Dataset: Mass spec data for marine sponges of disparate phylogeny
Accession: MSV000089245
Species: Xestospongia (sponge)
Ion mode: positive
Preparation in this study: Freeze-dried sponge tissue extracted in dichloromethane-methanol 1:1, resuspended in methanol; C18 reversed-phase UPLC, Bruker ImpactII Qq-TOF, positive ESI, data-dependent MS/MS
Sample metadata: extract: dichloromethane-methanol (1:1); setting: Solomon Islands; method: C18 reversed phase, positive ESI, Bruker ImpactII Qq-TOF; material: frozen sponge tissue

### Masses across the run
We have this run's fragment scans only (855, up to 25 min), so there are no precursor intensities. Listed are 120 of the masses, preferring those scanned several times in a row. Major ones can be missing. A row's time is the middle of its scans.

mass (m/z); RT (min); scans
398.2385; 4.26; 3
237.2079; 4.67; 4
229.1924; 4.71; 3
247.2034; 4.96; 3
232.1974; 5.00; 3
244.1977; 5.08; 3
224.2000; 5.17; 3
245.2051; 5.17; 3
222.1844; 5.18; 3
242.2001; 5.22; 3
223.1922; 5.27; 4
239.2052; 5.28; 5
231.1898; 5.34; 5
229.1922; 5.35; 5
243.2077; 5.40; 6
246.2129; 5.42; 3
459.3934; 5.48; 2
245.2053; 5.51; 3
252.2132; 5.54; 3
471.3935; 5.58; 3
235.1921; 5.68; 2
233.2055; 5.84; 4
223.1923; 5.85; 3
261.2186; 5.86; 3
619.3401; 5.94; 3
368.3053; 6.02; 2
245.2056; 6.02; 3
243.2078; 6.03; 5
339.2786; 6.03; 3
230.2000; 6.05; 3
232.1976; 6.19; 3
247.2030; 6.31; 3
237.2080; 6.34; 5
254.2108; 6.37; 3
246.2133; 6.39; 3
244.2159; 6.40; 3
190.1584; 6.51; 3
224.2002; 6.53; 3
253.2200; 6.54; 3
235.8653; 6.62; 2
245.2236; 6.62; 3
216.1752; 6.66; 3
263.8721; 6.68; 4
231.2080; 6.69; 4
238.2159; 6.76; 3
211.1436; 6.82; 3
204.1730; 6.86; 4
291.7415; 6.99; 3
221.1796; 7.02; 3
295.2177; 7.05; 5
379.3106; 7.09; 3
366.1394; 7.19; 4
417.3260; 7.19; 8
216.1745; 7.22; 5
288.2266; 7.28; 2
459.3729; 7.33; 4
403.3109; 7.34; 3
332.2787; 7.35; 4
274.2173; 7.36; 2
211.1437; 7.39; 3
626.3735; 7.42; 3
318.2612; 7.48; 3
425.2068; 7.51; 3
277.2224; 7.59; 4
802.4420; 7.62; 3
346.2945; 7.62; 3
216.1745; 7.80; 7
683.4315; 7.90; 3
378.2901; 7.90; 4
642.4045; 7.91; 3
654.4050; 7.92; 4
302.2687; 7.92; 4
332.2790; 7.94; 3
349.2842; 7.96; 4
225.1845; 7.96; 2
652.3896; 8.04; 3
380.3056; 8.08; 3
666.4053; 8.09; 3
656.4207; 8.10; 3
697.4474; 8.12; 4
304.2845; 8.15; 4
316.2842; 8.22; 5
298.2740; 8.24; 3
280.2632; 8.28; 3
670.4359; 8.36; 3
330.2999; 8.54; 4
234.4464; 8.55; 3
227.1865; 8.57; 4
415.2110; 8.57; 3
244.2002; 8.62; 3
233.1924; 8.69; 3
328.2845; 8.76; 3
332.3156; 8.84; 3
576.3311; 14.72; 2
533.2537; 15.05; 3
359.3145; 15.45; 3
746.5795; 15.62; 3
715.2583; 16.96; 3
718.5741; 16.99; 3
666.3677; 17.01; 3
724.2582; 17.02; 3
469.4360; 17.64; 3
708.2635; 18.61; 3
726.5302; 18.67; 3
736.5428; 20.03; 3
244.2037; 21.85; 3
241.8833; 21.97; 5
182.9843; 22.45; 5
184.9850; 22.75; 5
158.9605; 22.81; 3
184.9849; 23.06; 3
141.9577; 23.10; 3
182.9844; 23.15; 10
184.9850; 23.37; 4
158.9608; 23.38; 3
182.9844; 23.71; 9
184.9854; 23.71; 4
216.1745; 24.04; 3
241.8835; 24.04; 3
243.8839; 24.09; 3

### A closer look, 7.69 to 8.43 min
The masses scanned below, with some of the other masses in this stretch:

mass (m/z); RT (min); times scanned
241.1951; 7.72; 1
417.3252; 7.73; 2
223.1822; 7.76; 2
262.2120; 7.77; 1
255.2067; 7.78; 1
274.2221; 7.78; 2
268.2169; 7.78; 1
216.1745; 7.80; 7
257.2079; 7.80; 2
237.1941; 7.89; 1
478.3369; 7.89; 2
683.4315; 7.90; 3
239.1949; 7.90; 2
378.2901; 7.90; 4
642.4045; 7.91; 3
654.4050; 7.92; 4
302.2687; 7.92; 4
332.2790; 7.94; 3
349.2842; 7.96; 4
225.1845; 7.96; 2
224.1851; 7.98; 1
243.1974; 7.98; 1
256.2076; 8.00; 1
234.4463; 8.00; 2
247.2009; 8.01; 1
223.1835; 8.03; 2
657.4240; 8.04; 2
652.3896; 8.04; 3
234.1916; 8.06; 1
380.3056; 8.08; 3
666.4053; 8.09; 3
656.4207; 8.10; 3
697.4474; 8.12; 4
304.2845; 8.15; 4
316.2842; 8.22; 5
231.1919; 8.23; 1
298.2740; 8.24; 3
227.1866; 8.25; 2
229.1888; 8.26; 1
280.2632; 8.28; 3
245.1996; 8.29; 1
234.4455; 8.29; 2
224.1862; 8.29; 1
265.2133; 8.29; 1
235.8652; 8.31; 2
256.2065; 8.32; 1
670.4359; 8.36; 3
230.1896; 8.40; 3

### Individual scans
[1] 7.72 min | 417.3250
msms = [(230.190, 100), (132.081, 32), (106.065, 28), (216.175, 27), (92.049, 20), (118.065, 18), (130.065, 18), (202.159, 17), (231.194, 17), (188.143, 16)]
Low-mass fragments fit 130.065 C9H8N+, 118.065 C8H8N+, 106.065 C7H8N+, 92.049 C6H6N+. Often a marker: 130.065 (indole methylene); isomers are possible. Candidate ion formulas, none certain: C29H41N2+ 0.33.

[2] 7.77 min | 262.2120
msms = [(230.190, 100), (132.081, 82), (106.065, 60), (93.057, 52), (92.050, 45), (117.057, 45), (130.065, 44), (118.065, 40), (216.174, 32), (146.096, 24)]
Unassigned.

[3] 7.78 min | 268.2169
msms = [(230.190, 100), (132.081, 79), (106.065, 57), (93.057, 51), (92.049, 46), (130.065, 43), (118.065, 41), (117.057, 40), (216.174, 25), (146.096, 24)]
Not annotated.

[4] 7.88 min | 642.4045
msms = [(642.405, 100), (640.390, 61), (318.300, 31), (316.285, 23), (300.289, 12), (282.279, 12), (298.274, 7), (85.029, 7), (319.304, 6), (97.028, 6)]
Ion C30H60NO13+, likely [M+H]+ of C30H59NO13; structure open.
Peaks: 642.405 precursor; 318.300 C18H40NO3+; 316.285 C18H38NO3+; 300.289 C18H38NO2+; 298.274 C18H36NO2+; 282.279 C18H36NO+; 97.028 C5H5O2+; 85.029 C4H5O2+

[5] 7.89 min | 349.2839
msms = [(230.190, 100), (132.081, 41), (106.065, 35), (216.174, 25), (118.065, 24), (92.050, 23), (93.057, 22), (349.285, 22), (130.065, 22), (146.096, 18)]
Ion C21H37N2O2+, likely [M+H]+ of C21H36N2O2; structure open.
Peaks: 349.285 precursor; 130.065 C9H8N+; 118.065 C8H8N+; 106.065 C7H8N+; 92.050 C6H6N+

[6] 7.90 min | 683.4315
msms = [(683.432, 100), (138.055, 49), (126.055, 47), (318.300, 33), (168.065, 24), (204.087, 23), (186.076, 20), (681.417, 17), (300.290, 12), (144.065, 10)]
Ion C32H63N2O13+, likely [M+H]+ of C32H62N2O13; structure open.
Peaks: 683.432 precursor; 318.300 C18H40NO3+; 300.290 C18H38NO2+; 204.087 C8H14NO5+; 186.076 C8H12NO4+; 168.065 C8H10NO3+; 138.055 C7H8NO2+; 126.055 C6H8NO2+

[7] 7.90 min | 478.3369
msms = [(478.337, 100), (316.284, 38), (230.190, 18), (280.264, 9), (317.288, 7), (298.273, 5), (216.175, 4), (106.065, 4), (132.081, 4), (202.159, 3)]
Ion C24H48NO8+, likely [M+H]+ of C24H47NO8; structure open.
Peaks: 478.337 precursor; 316.284 C18H38NO3+; 298.273 C18H36NO2+; 280.264 C18H34NO+; 106.065 C7H8N+

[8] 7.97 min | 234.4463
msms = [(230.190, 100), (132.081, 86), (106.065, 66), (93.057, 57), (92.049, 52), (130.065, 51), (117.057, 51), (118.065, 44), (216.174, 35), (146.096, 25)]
Unknown.

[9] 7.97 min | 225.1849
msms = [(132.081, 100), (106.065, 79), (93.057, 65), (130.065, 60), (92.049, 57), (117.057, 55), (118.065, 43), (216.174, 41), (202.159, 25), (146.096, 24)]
Not annotated.

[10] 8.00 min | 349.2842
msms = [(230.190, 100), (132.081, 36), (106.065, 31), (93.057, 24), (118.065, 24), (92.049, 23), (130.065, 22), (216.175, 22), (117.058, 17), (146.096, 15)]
Ion C21H37N2O2+, likely [M+H]+ of C21H36N2O2; structure open.
Peaks: 130.065 C9H8N+; 118.065 C8H8N+; 106.065 C7H8N+; 92.049 C6H6N+

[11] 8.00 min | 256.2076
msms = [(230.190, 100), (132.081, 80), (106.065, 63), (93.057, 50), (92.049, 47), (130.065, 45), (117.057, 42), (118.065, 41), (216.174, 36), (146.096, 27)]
Ion C18H26N+, likely [M+H]+ of C18H25N; structure open.
Peaks: 130.065 C9H8N+; 118.065 C8H8N+; 106.065 C7H8N+; 92.049 C6H6N+

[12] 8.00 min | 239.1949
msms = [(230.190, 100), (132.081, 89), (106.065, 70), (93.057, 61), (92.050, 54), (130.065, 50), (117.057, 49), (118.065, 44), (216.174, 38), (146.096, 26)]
No confident match or formula.

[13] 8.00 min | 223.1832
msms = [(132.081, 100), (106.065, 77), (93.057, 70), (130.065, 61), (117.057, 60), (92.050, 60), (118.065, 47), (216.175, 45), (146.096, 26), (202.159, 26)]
Unassigned.

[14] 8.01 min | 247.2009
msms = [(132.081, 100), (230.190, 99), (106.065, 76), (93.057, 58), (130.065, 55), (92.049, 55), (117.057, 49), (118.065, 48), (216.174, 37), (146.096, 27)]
No annotation.

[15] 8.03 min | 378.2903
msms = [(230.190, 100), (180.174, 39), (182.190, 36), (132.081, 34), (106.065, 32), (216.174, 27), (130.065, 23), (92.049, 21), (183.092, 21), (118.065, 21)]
Candidate ion formulas, none certain: C25H36N3+ 0.88. The first would be C25H35N3 as [M+H]+. Assuming C25H36N3+: assigned ions: 183.092 C12H11N2+, 182.190 C12H24N+, 180.174 C12H22N+, 130.065 C9H8N+, 118.065 C8H8N+, 106.065 C7H8N+, 92.049 C6H6N+.

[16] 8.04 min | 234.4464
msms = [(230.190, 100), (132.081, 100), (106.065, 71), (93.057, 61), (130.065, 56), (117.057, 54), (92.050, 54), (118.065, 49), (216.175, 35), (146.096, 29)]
No confident match or formula.

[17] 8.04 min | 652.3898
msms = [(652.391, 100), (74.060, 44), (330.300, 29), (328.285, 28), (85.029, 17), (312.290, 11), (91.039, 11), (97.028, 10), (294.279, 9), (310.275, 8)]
Best ion formula, uncertain: C31H58NO13+.
Peaks: 652.391 precursor; 330.300 C19H40NO3+; 328.285 C19H38NO3+; 312.290 C19H38NO2+; 310.275 C19H36NO2+; 294.279 C19H36NO+; 97.028 C5H5O2+; 91.039 C3H7O3+; 85.029 C4H5O2+; 74.060 C3H8NO+

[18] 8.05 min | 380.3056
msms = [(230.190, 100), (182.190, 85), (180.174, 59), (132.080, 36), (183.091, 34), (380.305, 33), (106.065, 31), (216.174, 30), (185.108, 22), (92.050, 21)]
Low-mass fragments fit 106.065 C7H8N+, 92.050 C6H6N+. Candidate ion formulas, none certain: C25H38N3+ 0.16.

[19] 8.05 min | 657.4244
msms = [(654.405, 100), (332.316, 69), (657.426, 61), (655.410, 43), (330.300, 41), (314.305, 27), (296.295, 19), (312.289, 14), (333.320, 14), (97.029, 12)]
Ion C31H62NO13+, likely [M+H]+ of C31H61NO13; structure open. What was isolated is the M+1 isotope of that ion.

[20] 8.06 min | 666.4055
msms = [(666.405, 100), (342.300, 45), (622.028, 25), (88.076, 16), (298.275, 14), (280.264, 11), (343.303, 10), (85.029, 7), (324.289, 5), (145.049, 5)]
Tentatively the lipid Hex2Cer 20:1;O2 (C32H59NO13, [M+H]+).
Peaks: 666.405 precursor; 342.300 C20H40NO3+; 324.289 C20H38NO2+; 298.275 C18H36NO2+; 280.264 C18H34NO+; 145.049 C6H9O4+; 88.076 C4H10NO+; 85.029 C4H5O2+

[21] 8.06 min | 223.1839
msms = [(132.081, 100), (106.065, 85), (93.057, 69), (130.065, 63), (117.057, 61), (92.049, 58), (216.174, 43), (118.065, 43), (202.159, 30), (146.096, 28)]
No annotation.

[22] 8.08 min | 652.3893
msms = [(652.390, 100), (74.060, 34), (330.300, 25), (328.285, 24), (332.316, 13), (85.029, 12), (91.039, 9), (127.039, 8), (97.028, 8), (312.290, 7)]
Best ion formula, uncertain: C31H58NO13+.
Peaks: 652.390 precursor; 332.316 C19H42NO3+; 330.300 C19H40NO3+; 328.285 C19H38NO3+; 312.290 C19H38NO2+; 127.039 C6H7O3+; 97.028 C5H5O2+; 91.039 C3H7O3+; 85.029 C4H5O2+; 74.060 C3H8NO+

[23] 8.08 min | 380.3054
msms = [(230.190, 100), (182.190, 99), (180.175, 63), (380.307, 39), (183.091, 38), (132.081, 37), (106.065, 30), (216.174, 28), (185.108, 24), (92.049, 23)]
Low-mass fragments fit 106.065 C7H8N+, 92.049 C6H6N+. Candidate ion formulas, none certain: C25H38N3+ 0.16.

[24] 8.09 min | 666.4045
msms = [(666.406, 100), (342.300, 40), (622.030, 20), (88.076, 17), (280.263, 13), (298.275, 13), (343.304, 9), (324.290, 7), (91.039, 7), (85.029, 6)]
Tentatively the lipid Hex2Cer 20:1;O2 (C32H59NO13, [M+H]+).
Peaks: 666.406 precursor; 342.300 C20H40NO3+; 324.290 C20H38NO2+; 298.275 C18H36NO2+; 280.263 C18H34NO+; 91.039 C3H7O3+; 88.076 C4H10NO+; 85.029 C4H5O2+

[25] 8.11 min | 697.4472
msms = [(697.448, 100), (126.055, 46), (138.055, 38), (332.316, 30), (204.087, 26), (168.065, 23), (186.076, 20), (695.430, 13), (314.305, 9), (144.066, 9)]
Composition C33H65N2O13+; not identified further. Another ion of the same compound would help confirm this.
Peaks: 697.448 precursor; 332.316 C19H42NO3+; 314.305 C19H40NO2+; 204.087 C8H14NO5+; 186.076 C8H12NO4+; 168.065 C8H10NO3+; 138.055 C7H8NO2+; 126.055 C6H8NO2+

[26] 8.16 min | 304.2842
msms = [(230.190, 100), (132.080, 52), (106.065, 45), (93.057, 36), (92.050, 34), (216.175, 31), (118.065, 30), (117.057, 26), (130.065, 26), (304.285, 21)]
Best ion formula, uncertain: C17H38NO3+. This scan alone may not settle the call.

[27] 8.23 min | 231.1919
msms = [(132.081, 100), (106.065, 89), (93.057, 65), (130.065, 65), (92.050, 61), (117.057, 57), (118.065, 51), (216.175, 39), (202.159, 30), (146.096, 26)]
Best ion formula, uncertain: C16H24N+. What was isolated is the M+1 isotope of that ion.

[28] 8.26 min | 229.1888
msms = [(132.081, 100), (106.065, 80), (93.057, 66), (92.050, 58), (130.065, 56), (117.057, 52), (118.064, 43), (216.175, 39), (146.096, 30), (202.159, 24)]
Unknown.

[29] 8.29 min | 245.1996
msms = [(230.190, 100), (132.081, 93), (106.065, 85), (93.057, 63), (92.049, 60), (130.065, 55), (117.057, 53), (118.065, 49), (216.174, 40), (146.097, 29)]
Low-mass fragments fit 130.065 C9H8N+, 118.065 C8H8N+, 106.065 C7H8N+, 92.049 C6H6N+. Often a marker: 130.065 (indole methylene); isomers are possible. Candidate ion formulas, none certain: C16H25N2+ 0.36.

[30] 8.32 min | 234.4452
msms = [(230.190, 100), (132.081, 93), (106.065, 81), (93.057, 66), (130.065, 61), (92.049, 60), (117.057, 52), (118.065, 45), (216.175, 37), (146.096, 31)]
No confident match or formula.

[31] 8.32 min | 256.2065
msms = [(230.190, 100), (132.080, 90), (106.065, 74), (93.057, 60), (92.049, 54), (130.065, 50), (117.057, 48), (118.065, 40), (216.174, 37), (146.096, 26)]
Candidate ion formulas, none certain: C18H26N+ 0.78. Assuming C18H26N+: assigned ions: 130.065 C9H8N+, 118.065 C8H8N+, 106.065 C7H8N+, 92.049 C6H6N+.

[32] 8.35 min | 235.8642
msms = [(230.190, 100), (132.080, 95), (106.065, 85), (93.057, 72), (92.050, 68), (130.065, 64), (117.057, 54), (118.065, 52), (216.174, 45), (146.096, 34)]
Unassigned.

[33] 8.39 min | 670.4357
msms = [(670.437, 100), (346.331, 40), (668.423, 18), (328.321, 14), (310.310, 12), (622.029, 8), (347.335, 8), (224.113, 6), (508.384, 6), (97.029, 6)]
Ion C32H64NO13+, likely [M+H]+ of C32H63NO13; structure open.
Peaks: 670.437 precursor; 508.384 C26H54NO8+; 346.331 C20H44NO3+; 328.321 C20H42NO2+; 310.310 C20H40NO+; 224.113 C8H18NO6+; 97.029 C5H5O2+

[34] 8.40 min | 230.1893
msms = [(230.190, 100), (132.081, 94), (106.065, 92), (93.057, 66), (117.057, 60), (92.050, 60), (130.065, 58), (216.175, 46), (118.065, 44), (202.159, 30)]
Ion C16H24N+, likely [M+H]+ of C16H23N; structure open.
Peaks: 130.065 C9H8N+; 118.065 C8H8N+; 106.065 C7H8N+; 92.050 C6H6N+

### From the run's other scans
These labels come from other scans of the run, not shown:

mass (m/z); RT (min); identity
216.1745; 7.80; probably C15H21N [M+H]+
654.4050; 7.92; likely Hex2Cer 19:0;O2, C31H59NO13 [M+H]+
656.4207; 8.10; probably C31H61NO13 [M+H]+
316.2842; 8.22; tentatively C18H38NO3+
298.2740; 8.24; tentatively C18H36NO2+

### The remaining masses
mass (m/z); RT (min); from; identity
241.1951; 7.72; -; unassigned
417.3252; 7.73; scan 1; unassigned
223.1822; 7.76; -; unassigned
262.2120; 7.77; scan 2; unassigned
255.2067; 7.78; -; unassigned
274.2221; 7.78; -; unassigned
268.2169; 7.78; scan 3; unassigned
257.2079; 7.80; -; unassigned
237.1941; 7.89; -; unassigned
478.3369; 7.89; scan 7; probably C24H47NO8 [M+H]+
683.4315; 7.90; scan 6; probably C32H62N2O13 [M+H]+
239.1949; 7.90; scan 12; unassigned
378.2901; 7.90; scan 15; unassigned
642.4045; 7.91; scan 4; probably C30H59NO13 [M+H]+
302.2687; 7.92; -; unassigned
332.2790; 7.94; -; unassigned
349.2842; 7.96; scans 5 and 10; probably C21H36N2O2 [M+H]+
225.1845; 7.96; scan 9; unassigned
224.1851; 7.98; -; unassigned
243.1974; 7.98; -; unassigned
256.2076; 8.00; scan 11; probably C18H25N [M+H]+
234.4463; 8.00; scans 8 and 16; unassigned
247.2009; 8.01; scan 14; unassigned
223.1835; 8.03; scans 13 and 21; unassigned
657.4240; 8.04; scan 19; perhaps an isotope peak of C31H62NO13+
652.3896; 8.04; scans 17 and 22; tentatively C31H58NO13+
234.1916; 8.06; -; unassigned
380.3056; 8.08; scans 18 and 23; unassigned
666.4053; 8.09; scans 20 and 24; tentatively Hex2Cer 20:1;O2, C32H59NO13 [M+H]+
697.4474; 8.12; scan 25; probably C33H65N2O13+
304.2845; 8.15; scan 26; tentatively C17H38NO3+
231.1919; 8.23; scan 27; perhaps an isotope peak of C16H24N+
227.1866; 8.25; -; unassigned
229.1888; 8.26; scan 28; unassigned
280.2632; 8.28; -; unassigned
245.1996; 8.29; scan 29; unassigned
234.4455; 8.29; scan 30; unassigned
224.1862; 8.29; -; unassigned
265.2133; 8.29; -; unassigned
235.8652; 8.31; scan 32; unassigned
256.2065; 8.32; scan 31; unassigned
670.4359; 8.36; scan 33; probably C32H63NO13 [M+H]+
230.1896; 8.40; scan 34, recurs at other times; probably C16H23N [M+H]+ (perhaps background, or a peak's tail)